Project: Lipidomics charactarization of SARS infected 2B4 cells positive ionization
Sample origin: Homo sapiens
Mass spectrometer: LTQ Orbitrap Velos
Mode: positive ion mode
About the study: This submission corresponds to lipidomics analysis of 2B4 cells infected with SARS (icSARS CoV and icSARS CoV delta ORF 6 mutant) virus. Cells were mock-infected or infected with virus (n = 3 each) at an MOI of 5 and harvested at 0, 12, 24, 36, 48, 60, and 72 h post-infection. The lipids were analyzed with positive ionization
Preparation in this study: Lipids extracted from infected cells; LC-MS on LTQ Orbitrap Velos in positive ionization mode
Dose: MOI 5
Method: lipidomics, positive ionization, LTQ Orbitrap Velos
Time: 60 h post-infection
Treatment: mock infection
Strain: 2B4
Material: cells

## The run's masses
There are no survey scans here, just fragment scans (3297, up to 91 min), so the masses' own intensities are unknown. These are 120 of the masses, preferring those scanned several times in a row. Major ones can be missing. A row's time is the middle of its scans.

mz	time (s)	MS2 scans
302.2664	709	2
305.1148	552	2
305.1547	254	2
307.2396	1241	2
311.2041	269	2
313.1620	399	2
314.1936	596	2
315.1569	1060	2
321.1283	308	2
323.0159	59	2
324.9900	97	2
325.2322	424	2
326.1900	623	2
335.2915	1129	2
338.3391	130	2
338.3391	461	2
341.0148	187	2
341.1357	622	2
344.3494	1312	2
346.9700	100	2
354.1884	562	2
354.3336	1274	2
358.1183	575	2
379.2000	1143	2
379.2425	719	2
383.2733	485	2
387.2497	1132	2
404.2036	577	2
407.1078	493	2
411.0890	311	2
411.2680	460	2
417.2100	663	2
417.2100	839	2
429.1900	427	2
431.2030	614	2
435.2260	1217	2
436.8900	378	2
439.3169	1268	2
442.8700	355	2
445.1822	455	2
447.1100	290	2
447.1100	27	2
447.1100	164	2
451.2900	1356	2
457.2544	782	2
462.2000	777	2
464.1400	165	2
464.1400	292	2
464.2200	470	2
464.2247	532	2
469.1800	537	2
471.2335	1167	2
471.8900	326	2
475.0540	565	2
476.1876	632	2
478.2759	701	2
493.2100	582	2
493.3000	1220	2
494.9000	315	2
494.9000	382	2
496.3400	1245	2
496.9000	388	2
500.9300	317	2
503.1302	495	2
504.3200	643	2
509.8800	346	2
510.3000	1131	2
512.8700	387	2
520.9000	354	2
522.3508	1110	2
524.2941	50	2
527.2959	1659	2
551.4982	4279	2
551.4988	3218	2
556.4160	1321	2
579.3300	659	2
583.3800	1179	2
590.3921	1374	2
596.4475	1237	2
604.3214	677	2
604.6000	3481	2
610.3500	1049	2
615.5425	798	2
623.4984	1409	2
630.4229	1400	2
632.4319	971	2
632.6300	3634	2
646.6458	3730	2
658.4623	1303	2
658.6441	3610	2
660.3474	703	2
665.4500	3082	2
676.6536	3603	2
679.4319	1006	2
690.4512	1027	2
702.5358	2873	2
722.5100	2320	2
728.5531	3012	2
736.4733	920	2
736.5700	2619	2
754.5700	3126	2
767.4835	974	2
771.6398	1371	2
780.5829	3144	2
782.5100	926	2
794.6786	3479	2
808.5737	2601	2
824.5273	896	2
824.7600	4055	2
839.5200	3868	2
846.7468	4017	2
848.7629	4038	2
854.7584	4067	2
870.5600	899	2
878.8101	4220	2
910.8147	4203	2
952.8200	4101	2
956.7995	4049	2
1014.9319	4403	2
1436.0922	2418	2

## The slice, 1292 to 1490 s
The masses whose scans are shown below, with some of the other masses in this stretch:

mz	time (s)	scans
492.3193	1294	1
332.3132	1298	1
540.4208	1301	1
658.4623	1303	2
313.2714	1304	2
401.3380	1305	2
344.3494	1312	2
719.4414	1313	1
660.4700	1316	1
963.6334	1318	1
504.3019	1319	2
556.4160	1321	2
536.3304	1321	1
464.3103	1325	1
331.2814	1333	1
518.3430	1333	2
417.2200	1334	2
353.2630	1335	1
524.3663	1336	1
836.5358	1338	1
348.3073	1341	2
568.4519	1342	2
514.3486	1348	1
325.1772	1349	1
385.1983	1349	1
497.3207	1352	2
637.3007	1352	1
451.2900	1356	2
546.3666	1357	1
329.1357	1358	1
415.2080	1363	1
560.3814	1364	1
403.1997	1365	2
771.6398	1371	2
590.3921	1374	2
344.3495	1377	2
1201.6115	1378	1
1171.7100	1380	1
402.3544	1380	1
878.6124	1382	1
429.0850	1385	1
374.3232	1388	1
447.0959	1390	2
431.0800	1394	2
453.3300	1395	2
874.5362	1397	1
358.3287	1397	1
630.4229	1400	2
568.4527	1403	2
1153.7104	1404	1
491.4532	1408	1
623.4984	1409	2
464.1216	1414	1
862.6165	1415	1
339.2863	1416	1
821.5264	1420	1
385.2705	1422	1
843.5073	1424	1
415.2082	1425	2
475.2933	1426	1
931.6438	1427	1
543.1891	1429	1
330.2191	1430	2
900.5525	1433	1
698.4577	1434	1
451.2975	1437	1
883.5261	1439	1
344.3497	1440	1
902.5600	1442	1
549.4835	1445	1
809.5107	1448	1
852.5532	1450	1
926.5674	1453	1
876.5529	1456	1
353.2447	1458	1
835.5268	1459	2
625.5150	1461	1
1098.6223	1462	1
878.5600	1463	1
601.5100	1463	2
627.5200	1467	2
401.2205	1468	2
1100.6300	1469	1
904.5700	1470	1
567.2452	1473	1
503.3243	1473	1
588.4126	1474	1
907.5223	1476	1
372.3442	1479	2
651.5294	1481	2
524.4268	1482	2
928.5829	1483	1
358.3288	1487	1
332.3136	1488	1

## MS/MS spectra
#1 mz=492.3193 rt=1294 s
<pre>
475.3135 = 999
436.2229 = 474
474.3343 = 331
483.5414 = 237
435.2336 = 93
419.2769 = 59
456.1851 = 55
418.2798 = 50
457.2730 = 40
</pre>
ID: Best ion formula, uncertain: C28H47NO4P+. Another ion of the same compound would help confirm this. Much of the strong signal is not assigned to this ion.

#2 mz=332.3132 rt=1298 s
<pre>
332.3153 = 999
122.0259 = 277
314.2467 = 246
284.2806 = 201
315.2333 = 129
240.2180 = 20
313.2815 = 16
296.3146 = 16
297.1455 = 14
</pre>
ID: Composition C19H42NO3+; not identified further. This scan alone may not settle the call.

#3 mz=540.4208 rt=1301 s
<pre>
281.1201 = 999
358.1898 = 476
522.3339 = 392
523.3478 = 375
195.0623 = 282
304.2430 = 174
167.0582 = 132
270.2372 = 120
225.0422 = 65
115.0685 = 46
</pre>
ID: Best ion formula, uncertain: C31H58NO6+. This scan alone may not settle the call.

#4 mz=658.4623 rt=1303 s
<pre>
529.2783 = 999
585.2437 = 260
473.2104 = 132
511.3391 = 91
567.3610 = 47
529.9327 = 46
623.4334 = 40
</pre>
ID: Composition C39H64NO7+; not identified further. This scan alone may not settle the call. Much of the strong signal is not assigned to this ion.

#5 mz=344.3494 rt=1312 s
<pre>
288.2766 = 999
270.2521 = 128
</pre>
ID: Composition C21H46NO2+; not identified further. This scan alone may not settle the call. Much of the strong signal is not assigned to this ion.

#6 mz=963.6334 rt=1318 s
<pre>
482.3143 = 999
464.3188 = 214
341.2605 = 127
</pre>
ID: Composition C46H97N2O14P2+; not identified further. This scan alone may not settle the call. Confidence 0.95.

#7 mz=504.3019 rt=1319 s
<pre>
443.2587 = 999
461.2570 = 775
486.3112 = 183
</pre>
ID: Composition C23H48NNaO7P+; not identified further. This scan alone may not settle the call. Much of the strong signal is not assigned to this ion.

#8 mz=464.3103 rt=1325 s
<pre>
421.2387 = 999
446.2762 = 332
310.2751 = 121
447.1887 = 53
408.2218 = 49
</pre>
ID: Composition C23H47NO6P+; not identified further. This scan alone may not settle the call. Much of the strong signal is not assigned to this ion.

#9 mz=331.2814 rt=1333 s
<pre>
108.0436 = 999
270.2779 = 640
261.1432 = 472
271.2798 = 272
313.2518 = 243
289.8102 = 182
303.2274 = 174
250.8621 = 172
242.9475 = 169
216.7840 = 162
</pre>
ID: Composition C19H39O4+; not identified further. This scan alone may not settle the call.

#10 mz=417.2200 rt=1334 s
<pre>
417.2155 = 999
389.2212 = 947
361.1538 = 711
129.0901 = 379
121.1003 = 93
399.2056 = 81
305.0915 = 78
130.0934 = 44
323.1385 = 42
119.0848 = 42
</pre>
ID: By mass alone: 129.0901 C7H13O2+, 121.1003 C9H13+. No formula scored well. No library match.

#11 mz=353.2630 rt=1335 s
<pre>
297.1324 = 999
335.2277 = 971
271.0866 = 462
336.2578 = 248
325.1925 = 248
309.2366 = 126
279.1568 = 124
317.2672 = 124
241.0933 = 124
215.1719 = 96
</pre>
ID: Best ion formula, uncertain: C19H38NaO4+. Another ion of the same compound would help confirm this. Much of the strong signal is not assigned to this ion.

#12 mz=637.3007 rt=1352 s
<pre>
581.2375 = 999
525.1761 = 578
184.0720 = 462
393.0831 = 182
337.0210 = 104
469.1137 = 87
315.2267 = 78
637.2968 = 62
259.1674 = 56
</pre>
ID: Precursor loses C4H8 to 581.2375. Candidate ion formulas, none certain: C28H46N4NaO11+ 0.28. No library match.

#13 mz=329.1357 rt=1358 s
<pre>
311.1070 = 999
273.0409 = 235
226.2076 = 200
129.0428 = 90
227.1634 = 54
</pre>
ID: Best ion formula, uncertain: C19H21O5+. This scan alone may not settle the call. Much of the strong signal is not assigned to this ion.

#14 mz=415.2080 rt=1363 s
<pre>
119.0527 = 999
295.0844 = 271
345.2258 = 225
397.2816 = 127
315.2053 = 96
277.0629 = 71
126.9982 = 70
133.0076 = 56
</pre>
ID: Best ion formula, uncertain: C24H31O6+. This scan alone may not settle the call. Much of the strong signal is not assigned to this ion.

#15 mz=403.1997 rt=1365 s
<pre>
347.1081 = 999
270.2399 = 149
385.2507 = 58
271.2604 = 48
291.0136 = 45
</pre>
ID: Best ion formula, uncertain: C23H32O4P+. This scan alone may not settle the call. Much of the strong signal is not assigned to this ion.

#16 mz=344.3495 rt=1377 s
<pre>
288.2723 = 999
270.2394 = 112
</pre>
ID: Best ion formula, uncertain: C21H46NO2+. Much of the strong signal is not assigned to this ion.

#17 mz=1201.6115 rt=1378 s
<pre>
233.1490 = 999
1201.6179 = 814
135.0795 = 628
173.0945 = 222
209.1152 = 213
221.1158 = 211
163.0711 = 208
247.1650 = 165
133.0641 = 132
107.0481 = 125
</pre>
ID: By mass alone: 135.0795 C9H11O+, 107.0481 C7H7O+. No formula scored well. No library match.

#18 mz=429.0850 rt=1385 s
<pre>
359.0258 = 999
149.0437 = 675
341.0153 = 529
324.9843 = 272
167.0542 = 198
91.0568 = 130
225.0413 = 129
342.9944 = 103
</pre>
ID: Likely siloxane background ion. Confidence 0.95.

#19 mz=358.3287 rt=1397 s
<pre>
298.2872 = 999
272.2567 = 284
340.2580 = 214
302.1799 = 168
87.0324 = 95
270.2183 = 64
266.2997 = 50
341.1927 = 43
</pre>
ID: Best ion formula, uncertain: C21H44NO3+. This scan alone may not settle the call.

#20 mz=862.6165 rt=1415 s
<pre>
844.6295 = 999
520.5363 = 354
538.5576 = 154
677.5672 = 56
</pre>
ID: Best ion formula, uncertain: C46H88NO13+. This scan alone may not settle the call. Much of the strong signal is not assigned to this ion.

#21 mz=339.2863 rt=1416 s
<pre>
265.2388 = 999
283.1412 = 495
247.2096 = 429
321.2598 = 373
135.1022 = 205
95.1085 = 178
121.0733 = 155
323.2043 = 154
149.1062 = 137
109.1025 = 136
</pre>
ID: Composition C21H39O3+; not identified further. This scan alone may not settle the call. Much of the strong signal is not assigned to this ion.

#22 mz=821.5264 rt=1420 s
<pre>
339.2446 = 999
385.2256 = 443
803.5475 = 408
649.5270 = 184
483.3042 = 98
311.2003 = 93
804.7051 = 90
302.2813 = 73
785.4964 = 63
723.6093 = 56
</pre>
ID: Best ion formula, uncertain: C46H78O10P+. This scan alone may not settle the call.

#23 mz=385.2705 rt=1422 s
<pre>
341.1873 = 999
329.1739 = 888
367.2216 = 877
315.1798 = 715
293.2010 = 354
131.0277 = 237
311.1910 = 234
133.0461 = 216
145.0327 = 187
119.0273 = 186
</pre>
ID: Best ion formula, uncertain: C25H37O3+. Much of the strong signal is not assigned to this ion.

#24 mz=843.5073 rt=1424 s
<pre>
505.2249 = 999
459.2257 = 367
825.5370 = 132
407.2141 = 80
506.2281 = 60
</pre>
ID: Best ion formula, uncertain: C46H77NaO10P+. This scan alone may not settle the call. Much of the strong signal is not assigned to this ion.

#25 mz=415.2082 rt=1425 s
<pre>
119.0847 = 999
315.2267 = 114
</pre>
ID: Best ion formula, uncertain: C24H31O6+. Confidence 0.67.
Chance of each structure for C24H30O6 [M+H]+:
  CCc1ccc(C2OC3COC(c4ccc(CC)cc4)OC3C(C(O)CO)O2)cc1, p=17%
  Dimethyldibenzylidene sorbitol, Cc1ccc(C2OC3COC(c4ccc(C)c(C)c4)OC3C(C(O)CO)O2)cc1C, p=6%
  not listed, p=77%
Annotated peaks:
  119.0847 C9H11+

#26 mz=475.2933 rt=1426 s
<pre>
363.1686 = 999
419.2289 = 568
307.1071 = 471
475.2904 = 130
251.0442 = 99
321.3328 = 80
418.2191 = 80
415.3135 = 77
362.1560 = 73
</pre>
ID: C28H44O4P+; most likely C28H43O4P as [M+H]+. No structure assigned. This scan alone may not settle the call. Confidence 0.83.
Chance of each structure for C28H43O4P [M+H]+:
  bis(2,4-ditert-butylphenyl) hydrogen phosphate, CC(C)(C)c1ccc(OP(=O)(O)Oc2ccc(C(C)(C)C)cc2C(C)(C)C)c(C(C)(C)C)c1, p=34%
  bis(3,5-ditert-butyl-4-hydroxyphenyl)phosphinic acid, CC(C)(C)c1cc(P(=O)(O)c2cc(C(C)(C)C)c(O)c(C(C)(C)C)c2)cc(C(C)(C)C)c1O, p=4%
  CC(C)(C)c1cc(-c2cc(C(C)(C)C)cc(C(C)(C)C)c2OP(O)O)c(O)c(C(C)(C)C)c1, p=3%
  bis(3,5-ditert-butylphenyl) hydrogen phosphate, CC(C)(C)c1cc(OP(=O)(O)Oc2cc(C(C)(C)C)cc(C(C)(C)C)c2)cc(C(C)(C)C)c1, p=3%
  not listed, p=56%
Annotated peaks:
  251.0442 C12H12O4P+
  307.1071 C16H20O4P+ (loss of C12H24)
  363.1686 C20H28O4P+ (loss of C8H16)
  475.2904 C28H44O4P+ (precursor)

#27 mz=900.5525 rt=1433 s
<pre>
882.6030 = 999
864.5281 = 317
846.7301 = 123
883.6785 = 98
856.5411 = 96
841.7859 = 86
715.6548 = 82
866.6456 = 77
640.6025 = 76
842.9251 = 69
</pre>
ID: Best ion formula, uncertain: C47H83NO13P+. Another ion of the same compound would help confirm this.

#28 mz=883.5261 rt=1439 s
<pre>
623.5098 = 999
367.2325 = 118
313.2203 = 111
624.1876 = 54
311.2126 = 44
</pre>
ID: A weak lead: PI 38:6, C47H79O13P, [M+H]+. This scan alone may not settle the call. Confidence 0.67.
Annotated peaks:
  623.5098 C38H72O4P+

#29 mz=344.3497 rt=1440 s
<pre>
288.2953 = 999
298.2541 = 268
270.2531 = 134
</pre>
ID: Best ion formula, uncertain: C21H46NO2+. This scan alone may not settle the call. Much of the strong signal is not assigned to this ion.

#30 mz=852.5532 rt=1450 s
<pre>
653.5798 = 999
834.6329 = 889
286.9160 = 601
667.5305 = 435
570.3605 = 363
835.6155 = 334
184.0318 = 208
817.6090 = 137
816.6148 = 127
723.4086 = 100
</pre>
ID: Best ion formula, uncertain: C43H83NO13P+. This scan alone may not settle the call.

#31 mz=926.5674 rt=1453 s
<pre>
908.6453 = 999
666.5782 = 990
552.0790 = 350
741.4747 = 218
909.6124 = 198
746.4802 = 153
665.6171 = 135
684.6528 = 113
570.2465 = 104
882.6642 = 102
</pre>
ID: Best ion formula, uncertain: C49H85NO13P+. This scan alone may not settle the call.

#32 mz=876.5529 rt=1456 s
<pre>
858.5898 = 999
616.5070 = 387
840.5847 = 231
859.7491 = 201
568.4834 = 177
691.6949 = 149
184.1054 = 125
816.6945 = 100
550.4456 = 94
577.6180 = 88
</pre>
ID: Best ion formula, uncertain: C45H83NO13P+. Much of the strong signal is not assigned to this ion.

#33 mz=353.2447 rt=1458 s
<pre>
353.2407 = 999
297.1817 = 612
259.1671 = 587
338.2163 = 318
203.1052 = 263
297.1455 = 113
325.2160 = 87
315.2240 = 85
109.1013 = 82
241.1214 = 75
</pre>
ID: Precursor loses C4H8 to 297.1817. No formula scored well. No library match.

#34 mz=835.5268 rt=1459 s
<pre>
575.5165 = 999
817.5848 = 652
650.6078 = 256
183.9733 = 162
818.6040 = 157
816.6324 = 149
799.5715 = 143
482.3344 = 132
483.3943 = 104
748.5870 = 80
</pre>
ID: Best ion formula, uncertain: C48H76NaO10+.

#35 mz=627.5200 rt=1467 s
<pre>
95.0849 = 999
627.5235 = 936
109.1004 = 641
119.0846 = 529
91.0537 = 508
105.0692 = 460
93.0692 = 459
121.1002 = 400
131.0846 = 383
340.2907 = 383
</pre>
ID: By mass alone: 131.0846 C10H11+, 121.1002 C9H13+, 119.0846 C9H11+, 109.1004 C8H13+, 105.0692 C8H9+, 95.0849 C7H11+, 93.0692 C7H9+, 91.0537 C7H7+. Possible markers: 91.0537 (benzyl or tropylium). No formula scored well. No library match.

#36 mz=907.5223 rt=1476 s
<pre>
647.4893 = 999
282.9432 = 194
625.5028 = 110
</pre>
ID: C47H81NaO13P+; most likely C47H81O13P as [M+Na]+. No structure assigned. This scan alone may not settle the call. Confidence 0.74.
Annotated peaks:
  282.9432 C4H5NaO11P+

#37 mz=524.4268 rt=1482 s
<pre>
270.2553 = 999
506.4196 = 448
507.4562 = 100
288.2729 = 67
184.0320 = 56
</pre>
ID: Best ion formula, uncertain: C31H58NO5+. This scan alone may not settle the call.

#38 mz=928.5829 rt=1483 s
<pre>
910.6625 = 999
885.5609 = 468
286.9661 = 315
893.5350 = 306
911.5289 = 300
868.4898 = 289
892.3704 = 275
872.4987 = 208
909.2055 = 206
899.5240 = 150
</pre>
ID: Best ion formula, uncertain: C49H87NO13P+. This scan alone may not settle the call. Much of the strong signal is not assigned to this ion.

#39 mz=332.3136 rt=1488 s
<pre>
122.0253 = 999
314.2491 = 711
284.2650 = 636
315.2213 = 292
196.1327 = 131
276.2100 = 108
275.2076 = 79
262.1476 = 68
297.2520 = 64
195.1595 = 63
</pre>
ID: Best ion formula, uncertain: C19H42NO3+. This scan alone may not settle the call.

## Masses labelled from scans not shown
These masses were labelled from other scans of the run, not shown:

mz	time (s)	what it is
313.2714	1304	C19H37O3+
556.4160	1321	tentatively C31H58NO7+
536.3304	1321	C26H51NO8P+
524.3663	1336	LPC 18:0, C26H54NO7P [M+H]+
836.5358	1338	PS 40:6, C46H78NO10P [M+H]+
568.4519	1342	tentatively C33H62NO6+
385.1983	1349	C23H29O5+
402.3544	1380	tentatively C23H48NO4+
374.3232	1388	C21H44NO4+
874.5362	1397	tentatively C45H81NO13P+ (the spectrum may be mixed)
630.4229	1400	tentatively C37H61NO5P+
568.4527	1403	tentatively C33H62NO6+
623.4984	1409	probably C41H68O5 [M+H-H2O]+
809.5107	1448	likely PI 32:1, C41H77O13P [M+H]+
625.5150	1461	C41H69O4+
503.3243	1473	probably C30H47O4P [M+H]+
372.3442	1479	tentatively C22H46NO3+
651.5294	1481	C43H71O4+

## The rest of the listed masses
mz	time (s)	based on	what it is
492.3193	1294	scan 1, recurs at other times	tentatively C28H47NO4P+ (the spectrum may be mixed) (perhaps background, or a peak's tail)
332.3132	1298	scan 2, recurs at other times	probably C19H42NO3+ (perhaps background, or a peak's tail)
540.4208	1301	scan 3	tentatively C31H58NO6+
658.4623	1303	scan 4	probably C39H64NO7+ (the spectrum may be mixed)
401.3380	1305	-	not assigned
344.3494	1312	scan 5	probably C21H46NO2+ (the spectrum may be mixed)
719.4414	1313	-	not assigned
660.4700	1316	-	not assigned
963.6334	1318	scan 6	probably C46H97N2O14P2+
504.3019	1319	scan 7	probably C23H48NNaO7P+ (the spectrum may be mixed)
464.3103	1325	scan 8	probably C23H47NO6P+ (the spectrum may be mixed)
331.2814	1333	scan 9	probably C19H39O4+
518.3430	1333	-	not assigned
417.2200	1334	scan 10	not assigned
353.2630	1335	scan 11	tentatively C19H38NaO4+ (the spectrum may be mixed)
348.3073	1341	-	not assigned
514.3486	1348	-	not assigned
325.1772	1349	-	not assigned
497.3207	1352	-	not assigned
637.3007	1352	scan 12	not assigned
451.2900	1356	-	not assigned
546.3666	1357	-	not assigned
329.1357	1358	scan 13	tentatively C19H21O5+ (the spectrum may be mixed)
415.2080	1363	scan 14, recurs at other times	tentatively C24H31O6+ (the spectrum may be mixed) (perhaps background, or a peak's tail)
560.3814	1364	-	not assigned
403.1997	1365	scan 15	tentatively C23H32O4P+ (the spectrum may be mixed)
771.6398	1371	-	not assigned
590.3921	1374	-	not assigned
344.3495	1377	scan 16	tentatively C21H46NO2+ (the spectrum may be mixed)
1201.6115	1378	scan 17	not assigned
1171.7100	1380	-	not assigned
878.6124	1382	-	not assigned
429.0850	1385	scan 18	probably a siloxane background ion
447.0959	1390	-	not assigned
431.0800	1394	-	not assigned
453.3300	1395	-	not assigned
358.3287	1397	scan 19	tentatively C21H44NO3+
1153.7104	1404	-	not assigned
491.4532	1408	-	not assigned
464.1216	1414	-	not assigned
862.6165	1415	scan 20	tentatively C46H88NO13+ (the spectrum may be mixed)
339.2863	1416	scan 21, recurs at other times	probably C21H39O3+ (the spectrum may be mixed) (perhaps background, or a peak's tail)
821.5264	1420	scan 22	tentatively C46H78O10P+
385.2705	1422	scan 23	tentatively C25H37O3+ (the spectrum may be mixed)
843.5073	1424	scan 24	tentatively C46H77NaO10P+ (the spectrum may be mixed)
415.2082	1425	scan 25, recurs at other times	tentatively C24H31O6+ (perhaps background, or a peak's tail)
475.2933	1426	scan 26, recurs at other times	probably C28H43O4P [M+H]+ (perhaps background, or a peak's tail)
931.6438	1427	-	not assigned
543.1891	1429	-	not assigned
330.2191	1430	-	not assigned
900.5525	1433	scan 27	tentatively C47H83NO13P+
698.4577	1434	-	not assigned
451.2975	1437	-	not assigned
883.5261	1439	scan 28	tentatively PI 38:6, C47H79O13P [M+H]+
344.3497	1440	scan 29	tentatively C21H46NO2+ (the spectrum may be mixed)
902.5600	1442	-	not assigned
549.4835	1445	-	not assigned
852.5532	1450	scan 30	tentatively C43H83NO13P+
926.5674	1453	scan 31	tentatively C49H85NO13P+
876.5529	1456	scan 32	tentatively C45H83NO13P+ (the spectrum may be mixed)
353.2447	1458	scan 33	not assigned
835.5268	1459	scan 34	tentatively C48H76NaO10+
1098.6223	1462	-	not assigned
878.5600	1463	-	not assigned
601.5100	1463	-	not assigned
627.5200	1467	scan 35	not assigned
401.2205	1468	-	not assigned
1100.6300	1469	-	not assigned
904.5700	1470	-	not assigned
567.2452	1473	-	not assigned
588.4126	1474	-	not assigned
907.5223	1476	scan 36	probably C47H81O13P [M+Na]+
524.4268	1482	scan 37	tentatively C31H58NO5+
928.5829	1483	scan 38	tentatively C49H87NO13P+ (the spectrum may be mixed)
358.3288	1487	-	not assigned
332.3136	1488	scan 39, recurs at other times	tentatively C19H42NO3+ (perhaps background, or a peak's tail)